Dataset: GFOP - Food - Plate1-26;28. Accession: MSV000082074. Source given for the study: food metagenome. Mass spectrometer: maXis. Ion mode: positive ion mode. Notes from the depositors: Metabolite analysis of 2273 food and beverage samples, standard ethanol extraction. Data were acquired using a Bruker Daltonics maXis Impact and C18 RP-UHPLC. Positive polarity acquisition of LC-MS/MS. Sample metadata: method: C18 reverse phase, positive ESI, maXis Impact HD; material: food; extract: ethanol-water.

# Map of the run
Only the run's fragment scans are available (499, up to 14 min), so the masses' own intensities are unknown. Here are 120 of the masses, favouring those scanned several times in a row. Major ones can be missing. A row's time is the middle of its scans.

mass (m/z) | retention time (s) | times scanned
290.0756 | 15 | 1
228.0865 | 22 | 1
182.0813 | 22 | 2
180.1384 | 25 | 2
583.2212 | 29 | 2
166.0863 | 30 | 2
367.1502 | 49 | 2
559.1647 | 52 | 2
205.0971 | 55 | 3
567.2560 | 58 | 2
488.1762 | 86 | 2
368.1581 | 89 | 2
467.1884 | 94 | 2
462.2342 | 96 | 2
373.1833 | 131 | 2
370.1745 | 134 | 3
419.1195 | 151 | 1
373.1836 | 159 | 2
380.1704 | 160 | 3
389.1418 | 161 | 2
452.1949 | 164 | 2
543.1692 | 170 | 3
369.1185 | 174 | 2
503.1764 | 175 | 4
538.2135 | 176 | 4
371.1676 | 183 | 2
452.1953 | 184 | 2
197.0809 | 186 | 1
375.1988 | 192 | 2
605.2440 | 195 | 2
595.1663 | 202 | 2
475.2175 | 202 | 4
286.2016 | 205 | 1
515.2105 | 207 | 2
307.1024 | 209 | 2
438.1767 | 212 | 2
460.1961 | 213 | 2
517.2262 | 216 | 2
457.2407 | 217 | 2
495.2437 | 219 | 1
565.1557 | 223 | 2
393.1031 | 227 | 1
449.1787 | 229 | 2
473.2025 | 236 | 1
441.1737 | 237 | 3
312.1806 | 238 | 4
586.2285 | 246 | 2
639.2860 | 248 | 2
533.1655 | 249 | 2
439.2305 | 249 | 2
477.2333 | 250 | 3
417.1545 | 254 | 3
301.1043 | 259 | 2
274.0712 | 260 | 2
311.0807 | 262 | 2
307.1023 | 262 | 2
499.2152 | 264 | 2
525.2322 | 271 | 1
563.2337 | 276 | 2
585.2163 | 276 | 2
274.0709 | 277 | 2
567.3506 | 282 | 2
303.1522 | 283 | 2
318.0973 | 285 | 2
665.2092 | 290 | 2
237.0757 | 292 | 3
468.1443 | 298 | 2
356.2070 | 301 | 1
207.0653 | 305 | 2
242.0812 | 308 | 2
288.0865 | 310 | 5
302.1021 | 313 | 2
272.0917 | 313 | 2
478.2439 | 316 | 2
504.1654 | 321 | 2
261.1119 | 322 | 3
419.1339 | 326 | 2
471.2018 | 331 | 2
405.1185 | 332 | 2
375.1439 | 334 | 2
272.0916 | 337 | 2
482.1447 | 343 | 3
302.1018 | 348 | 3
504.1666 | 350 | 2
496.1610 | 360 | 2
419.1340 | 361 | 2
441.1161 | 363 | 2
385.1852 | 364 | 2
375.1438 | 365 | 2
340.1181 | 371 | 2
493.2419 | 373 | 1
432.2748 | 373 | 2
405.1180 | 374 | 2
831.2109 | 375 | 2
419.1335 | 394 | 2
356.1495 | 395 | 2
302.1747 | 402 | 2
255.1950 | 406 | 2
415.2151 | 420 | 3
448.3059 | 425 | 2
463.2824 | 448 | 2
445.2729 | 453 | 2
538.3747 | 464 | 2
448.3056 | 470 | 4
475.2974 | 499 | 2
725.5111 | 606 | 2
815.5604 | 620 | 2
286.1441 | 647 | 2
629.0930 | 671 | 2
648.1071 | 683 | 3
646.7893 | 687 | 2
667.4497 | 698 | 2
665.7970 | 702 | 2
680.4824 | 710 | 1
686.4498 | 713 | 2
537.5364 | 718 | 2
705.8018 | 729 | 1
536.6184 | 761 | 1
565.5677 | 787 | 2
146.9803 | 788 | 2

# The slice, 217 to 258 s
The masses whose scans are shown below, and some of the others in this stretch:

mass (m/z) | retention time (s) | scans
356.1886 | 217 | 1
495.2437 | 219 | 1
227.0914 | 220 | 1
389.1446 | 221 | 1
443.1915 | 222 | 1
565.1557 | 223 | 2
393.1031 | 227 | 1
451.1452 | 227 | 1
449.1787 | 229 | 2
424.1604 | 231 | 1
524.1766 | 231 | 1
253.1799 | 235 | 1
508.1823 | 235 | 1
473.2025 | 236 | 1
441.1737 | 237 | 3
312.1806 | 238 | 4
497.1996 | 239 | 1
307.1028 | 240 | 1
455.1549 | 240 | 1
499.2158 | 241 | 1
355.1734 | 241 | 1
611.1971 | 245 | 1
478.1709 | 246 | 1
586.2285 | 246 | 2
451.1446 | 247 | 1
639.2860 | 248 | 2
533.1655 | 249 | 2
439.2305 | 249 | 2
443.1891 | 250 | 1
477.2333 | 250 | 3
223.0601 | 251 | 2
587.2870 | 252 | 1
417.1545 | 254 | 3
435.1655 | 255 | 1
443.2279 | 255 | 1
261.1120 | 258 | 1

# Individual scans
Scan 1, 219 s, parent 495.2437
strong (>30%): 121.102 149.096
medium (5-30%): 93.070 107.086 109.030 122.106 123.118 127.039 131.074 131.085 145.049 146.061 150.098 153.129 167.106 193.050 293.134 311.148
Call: Ion formula probably C22H39O12+. Confidence 0.75.
Assigned peaks: 193.050 = C10H9O4+; 167.106 = C10H15O2+; 149.096 = C10H13O+; 145.049 = C6H9O4+; 131.085 = C10H11+; 127.039 = C6H7O3+; 121.102 = C9H13+; 107.086 = C8H11+; 93.070 = C7H9+

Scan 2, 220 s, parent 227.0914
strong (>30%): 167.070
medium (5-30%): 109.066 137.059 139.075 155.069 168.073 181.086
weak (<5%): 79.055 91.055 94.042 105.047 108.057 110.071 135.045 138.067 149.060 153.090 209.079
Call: C11H15O5+; most likely C11H14O5 as [M+H]+. No structure assigned. Confidence 0.87.
Assigned peaks: 181.086 = C10H13O3+; 167.070 = C9H11O3+; 139.075 = C8H11O2+; 137.059 = C8H9O2+; 109.066 = C7H9O+

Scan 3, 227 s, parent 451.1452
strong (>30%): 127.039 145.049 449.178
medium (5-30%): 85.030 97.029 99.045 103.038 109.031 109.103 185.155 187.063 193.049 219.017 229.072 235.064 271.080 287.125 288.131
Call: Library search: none. No formula scored well. Mass differences fit C12H20O10 to 127.039. Small ions: 127.039 C6H7O3+, 97.029 C5H5O2+.

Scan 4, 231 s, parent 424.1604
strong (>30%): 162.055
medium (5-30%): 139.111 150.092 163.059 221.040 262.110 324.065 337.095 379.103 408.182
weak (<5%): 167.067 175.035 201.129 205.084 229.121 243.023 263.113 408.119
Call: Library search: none. No formula scored well. Mass differences fit C2H7N to 379.103. Small ions: 150.092 C9H12NO+, 139.111 C9H15O+.

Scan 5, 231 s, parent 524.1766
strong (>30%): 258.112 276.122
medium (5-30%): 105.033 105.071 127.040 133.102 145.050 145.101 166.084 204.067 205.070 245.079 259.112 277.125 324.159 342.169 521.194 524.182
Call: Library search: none. No formula scored well. Small ions: 145.101 C11H13+, 133.102 C10H13+.

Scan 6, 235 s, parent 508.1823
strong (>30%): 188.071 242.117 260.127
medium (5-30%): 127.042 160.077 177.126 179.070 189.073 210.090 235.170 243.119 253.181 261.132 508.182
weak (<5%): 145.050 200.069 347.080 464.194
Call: C24H30NO11+; most likely C24H29NO11 as [M+H]+. No structure assigned. Confidence 0.88.
Assigned peaks: 508.182 = C24H30NO11+ (precursor); 242.117 = C15H16NO2+; 235.170 = C15H23O2+; 188.071 = C11H10NO2+; 179.070 = C10H11O3+; 145.050 = C6H9O4+

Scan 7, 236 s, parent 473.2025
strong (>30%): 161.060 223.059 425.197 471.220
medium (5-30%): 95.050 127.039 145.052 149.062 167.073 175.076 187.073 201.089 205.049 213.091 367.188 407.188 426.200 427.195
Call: Ion formula probably C22H33O11+. This scan alone may not settle the call.

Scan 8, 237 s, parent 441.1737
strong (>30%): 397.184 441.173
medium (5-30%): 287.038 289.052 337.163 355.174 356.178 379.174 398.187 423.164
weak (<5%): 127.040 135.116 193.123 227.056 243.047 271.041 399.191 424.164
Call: C19H30NaO10+; most likely C19H30O10 as [M+Na]+. No structure assigned. Confidence 0.97.
Assigned peaks: 441.173 = C19H30NaO10+ (precursor); 423.164 = C19H28NaO9+; 397.184 = C18H30NaO8+; 379.174 = C18H28NaO7+; 355.174 = C16H28NaO7+; 337.163 = C16H26NaO6+; 287.038 = C9H12NaO9+; 243.047 = C8H12NaO7+; 193.123 = C12H17O2+

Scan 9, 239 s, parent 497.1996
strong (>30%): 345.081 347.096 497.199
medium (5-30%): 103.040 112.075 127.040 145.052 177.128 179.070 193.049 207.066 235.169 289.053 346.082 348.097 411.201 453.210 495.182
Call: Ion formula probably C22H34NaO11+. Confidence 0.54.
Assigned peaks: 497.199 = C22H34NaO11+ (precursor); 453.210 = C21H34NaO9+; 347.096 = C12H20NaO10+; 289.053 = C9H14NaO9+; 235.169 = C15H23O2+; 207.066 = C11H11O4+; 193.049 = C10H9O4+; 179.070 = C10H11O3+; 177.128 = C12H17O+; 127.040 = C6H7O3+

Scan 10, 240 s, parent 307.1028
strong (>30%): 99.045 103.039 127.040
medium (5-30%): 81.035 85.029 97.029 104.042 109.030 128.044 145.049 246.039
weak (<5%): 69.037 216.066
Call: Composition C12H19O9+; not identified further. This scan alone may not settle the call. Confidence 0.98.
Assigned peaks: 127.040 = C6H7O3+; 103.039 = C4H7O3+; 97.029 = C5H5O2+; 85.029 = C4H5O2+

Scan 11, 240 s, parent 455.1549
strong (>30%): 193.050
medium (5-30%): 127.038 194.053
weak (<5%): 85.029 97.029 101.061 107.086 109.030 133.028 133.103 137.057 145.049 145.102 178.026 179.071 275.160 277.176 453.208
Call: Composition C21H27O11+; not identified further. Confidence 0.96.
Assigned peaks: 193.050 = C10H9O4+; 179.071 = C10H11O3+; 145.049 = C6H9O4+; 127.038 = C6H7O3+

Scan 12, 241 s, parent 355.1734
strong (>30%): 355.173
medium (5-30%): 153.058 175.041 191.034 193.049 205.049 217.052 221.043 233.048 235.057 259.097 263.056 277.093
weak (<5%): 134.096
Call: Ion formula probably C16H28NaO7+. Another ion of the same compound would help confirm this.

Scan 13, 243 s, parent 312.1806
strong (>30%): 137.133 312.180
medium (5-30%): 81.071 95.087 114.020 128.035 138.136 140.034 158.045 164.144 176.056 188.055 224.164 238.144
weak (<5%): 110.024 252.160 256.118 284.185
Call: C16H26NO5+; most likely C16H25NO5 as [M+H]+. No structure assigned. Confidence 0.76.
Assigned peaks: 312.180 = C16H26NO5+ (precursor); 284.185 = C15H26NO4+; 256.118 = C12H18NO5+; 252.160 = C14H22NO3+; 238.144 = C13H20NO3+; 224.164 = C13H22NO2+; 188.055 = C7H10NO5+; 176.056 = C6H10NO5+; 164.144 = C11H18N+; 158.045 = C6H8NO4+; 140.034 = C6H6NO3+; 137.133 = C10H17+; 128.035 = C5H6NO3+; 114.020 = C4H4NO3+; 110.024 = C5H4NO2+; 95.087 = C7H11+

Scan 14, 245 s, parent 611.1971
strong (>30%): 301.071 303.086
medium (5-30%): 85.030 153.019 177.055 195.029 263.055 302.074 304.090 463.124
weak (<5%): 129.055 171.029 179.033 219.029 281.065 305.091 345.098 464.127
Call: Level 3: C28H34O15 | [M+H]+ | Hesperidin or isomer | COc1ccc(C2CC(=O)c3c(O)cc(OC4OC(COC5OC(C)C(O)C(O)C5O)C(O)C(O)C4O)cc3O2)cc1O The spectrum does not separate it from Neohesperidin (COc1ccc(C2CC(=O)c3c(O)cc(OC4OC(CO)C(O)C(O)C4OC4OC(C)C(O)C(O)C4O)cc3O2)cc1O).
Assigned peaks: 345.098 = C18H17O7+; 303.086 = C16H15O6+; 301.071 = C16H13O6+; 281.065 = C13H13O7+; 263.055 = C13H11O6+; 219.029 = C11H7O5+; 195.029 = C9H7O5+; 179.033 = C9H7O4+; 177.055 = C10H9O3+; 171.029 = C7H7O5+; 153.019 = C7H5O4+; 129.055 = C6H9O3+

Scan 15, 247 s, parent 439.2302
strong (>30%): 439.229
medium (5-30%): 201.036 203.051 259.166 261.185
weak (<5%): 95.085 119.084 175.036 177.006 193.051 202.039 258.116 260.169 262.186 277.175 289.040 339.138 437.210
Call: C21H36NaO8+; most likely C21H36O8 as [M+Na]+. No structure assigned. This scan alone may not settle the call. Confidence 0.92.
Assigned peaks: 439.229 = C21H36NaO8+ (precursor); 261.185 = C17H25O2+; 259.166 = C15H24NaO2+; 201.036 = C6H10NaO6+; 95.085 = C7H11+

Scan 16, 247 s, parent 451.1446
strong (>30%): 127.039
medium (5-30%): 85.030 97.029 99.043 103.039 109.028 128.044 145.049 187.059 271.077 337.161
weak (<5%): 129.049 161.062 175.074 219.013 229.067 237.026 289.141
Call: Composition C18H27O13+; not identified further. Confidence 1.00.
Assigned peaks: 219.013 = C7H7O8+; 187.059 = C8H11O5+; 145.049 = C6H9O4+; 127.039 = C6H7O3+; 109.028 = C6H5O2+; 103.039 = C4H7O3+; 97.029 = C5H5O2+

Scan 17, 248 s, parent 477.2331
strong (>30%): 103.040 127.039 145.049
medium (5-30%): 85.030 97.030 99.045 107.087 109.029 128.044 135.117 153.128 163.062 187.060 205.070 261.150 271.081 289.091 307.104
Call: C22H37O11+; most likely C22H36O11 as [M+H]+. No structure assigned. Confidence 0.84. Class: Saccharolipids.
Assigned peaks: 307.104 = C12H19O9+; 289.091 = C12H17O8+; 271.081 = C12H15O7+; 205.070 = C8H13O6+; 187.060 = C8H11O5+; 153.128 = C10H17O+; 145.049 = C6H9O4+; 135.117 = C10H15+; 127.039 = C6H7O3+; 109.029 = C6H5O2+; 103.040 = C4H7O3+; 99.045 = C5H7O2+

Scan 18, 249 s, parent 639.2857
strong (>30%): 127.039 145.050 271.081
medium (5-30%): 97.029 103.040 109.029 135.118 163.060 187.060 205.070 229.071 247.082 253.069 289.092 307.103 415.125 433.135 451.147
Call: C28H47O16+; most likely C28H46O16 as [M+H]+. No structure assigned. Confidence 0.97.
Assigned peaks: 451.147 = C18H27O13+; 433.135 = C18H25O12+; 307.103 = C12H19O9+; 289.092 = C12H17O8+; 271.081 = C12H15O7+; 229.071 = C10H13O6+; 187.060 = C8H11O5+; 163.060 = C6H11O5+; 145.050 = C6H9O4+; 135.118 = C10H15+; 127.039 = C6H7O3+; 109.029 = C6H5O2+; 97.029 = C5H5O2+

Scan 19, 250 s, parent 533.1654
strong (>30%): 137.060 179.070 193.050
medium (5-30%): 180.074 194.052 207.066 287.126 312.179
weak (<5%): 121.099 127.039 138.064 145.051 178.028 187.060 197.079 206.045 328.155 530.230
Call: C26H29O12+; most likely C26H28O12 as [M+H]+. No structure assigned. Confidence 0.97.
Assigned peaks: 207.066 = C11H11O4+; 193.050 = C10H9O4+; 179.070 = C10H11O3+; 137.060 = C8H9O2+; 127.039 = C6H7O3+

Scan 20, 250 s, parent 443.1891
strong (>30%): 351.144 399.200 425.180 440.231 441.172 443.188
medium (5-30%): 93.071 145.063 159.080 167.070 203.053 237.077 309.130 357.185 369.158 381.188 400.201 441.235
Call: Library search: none. No formula scored well. Mass differences fit H2O to 425.180, CO2 to 399.200.

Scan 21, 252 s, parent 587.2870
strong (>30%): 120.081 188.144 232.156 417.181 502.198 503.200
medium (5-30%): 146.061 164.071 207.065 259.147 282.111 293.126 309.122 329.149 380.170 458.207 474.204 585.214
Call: C33H39N4O6+; most likely C33H38N4O6 as [M+H]+. No structure assigned. Confidence 0.85. Class: Carboxylic acids and derivatives.
Assigned peaks: 502.198 = C28H28N3O6+; 458.207 = C27H28N3O4+; 417.181 = C25H25N2O4+; 380.170 = C17H24N4O6+•; 329.149 = C18H21N2O4+; 309.122 = C15H19NO6+•; 293.126 = C15H19NO5+•; 282.111 = C15H14N4O2+•; 232.156 = C14H20N2O+•; 207.065 = C11H11O4+; 188.144 = C13H18N+; 164.071 = C9H10NO2+; 146.061 = C9H8NO+; 120.081 = C8H10N+

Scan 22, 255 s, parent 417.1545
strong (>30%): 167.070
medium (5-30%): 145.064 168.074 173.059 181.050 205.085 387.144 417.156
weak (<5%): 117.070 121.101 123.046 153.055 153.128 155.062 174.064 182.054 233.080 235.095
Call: Composition C22H25O8+; not identified further. Confidence 0.99.
Assigned peaks: 417.156 = C22H25O8+ (precursor); 387.144 = C21H23O7+; 205.085 = C12H13O3+; 181.050 = C9H9O4+; 173.059 = C11H9O2+; 167.070 = C9H11O3+; 145.064 = C10H9O+
Possible structures for C22H26O9 [M+H-H2O]+ (probability): Ciwujiatone, COc1cc(C(=O)C2COC(c3cc(OC)c(O)c(OC)c3)C2CO)cc(OC)c1O, p=34%; something else, p=66%

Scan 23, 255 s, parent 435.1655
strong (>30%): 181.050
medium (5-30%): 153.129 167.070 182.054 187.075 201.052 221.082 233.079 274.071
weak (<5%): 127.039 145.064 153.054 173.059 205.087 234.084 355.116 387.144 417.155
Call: C22H27O9+; most likely C22H26O9 as [M+H]+. No structure assigned. Confidence 0.94. Class: Furanoid lignans.
Assigned peaks: 417.155 = C22H25O8+; 387.144 = C21H23O7+; 205.087 = C12H13O3+; 187.075 = C12H11O2+; 181.050 = C9H9O4+; 173.059 = C11H9O2+; 167.070 = C9H11O3+; 153.054 = C8H9O3+; 145.064 = C10H9O+; 127.039 = C6H7O3+
Possible structures for C22H26O9 [M+H]+ (probability): Ciwujiatone, COc1cc(C(=O)C2COC(c3cc(OC)c(O)c(OC)c3)C2CO)cc(OC)c1O, p=45%; COc1cc(C2OCC3C2COC3(O)c2cc(OC)c(O)c(OC)c2)cc(OC)c1O (in silico), p=3%; something else, p=52%

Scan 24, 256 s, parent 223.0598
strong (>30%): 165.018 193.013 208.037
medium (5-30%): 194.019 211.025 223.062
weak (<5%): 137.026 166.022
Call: C11H11O5+; most likely C11H10O5 as [M+H]+. No structure assigned. Confidence 0.77.
Assigned peaks: 223.062 = C11H11O5+ (precursor); 208.037 = C10H8O5+•; 193.013 = C9H5O5+; 165.018 = C8H5O4+
Possible structures for C11H10O5 [M+H]+ (probability): 7-hydroxy-4,8-dimethoxychromen-2-one, COc1cc(=O)oc2c(OC)c(O)ccc12, p=11%; 4-hydroxy-7,8-dimethoxychromen-2-one, COc1ccc2c(O)cc(=O)oc2c1OC, p=10%; 7-Hydroxy-5,8-dimethoxycoumarin, COc1cc(O)c(OC)c2oc(=O)ccc12, p=6%; Arteminin, COc1cc(OC)c2oc(=O)ccc2c1O, p=5%; something else, p=68%

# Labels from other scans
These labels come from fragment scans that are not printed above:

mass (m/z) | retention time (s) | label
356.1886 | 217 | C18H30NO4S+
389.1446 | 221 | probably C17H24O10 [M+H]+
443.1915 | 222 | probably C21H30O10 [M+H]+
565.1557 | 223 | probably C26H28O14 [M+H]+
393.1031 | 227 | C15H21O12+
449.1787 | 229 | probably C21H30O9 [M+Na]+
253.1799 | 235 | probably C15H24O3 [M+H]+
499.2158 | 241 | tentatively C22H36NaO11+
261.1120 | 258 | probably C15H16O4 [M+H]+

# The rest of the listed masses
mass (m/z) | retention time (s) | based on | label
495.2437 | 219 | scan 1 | tentatively C22H39O12+
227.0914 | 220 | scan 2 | probably C11H14O5 [M+H]+
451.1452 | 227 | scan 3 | not assigned
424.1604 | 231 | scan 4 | not assigned
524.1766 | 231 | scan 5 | not assigned
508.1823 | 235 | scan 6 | probably C24H29NO11 [M+H]+
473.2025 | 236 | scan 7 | tentatively C22H33O11+
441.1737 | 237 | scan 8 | probably C19H30O10 [M+Na]+
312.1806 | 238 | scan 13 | probably C16H25NO5 [M+H]+
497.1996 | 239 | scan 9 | tentatively C22H34NaO11+
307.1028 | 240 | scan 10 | probably C12H19O9+
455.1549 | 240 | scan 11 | C21H27O11+
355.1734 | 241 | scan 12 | tentatively C16H28NaO7+
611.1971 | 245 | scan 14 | tentatively Hesperidin or an isomer, C28H34O15 [M+H]+
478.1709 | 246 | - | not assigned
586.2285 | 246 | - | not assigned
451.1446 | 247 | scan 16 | C18H27O13+
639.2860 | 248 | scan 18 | probably C28H46O16 [M+H]+
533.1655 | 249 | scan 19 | probably C26H28O12 [M+H]+
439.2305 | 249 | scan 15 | probably C21H36O8 [M+Na]+
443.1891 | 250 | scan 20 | not assigned
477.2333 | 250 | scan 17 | probably C22H36O11 [M+H]+
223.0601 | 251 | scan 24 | probably C11H10O5 [M+H]+
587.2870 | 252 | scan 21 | probably C33H38N4O6 [M+H]+
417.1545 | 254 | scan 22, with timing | probably [M+H-H2O]+ of the molecule that gives 435.1655 (C22H26O9)
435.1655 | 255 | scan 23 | probably C22H26O9 [M+H]+
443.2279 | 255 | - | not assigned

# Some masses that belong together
- At 255 s, 2 masses probably come from one molecule, C22H26O9: 435.1655 [M+H]+ and 417.1545 [M+H-H2O]+.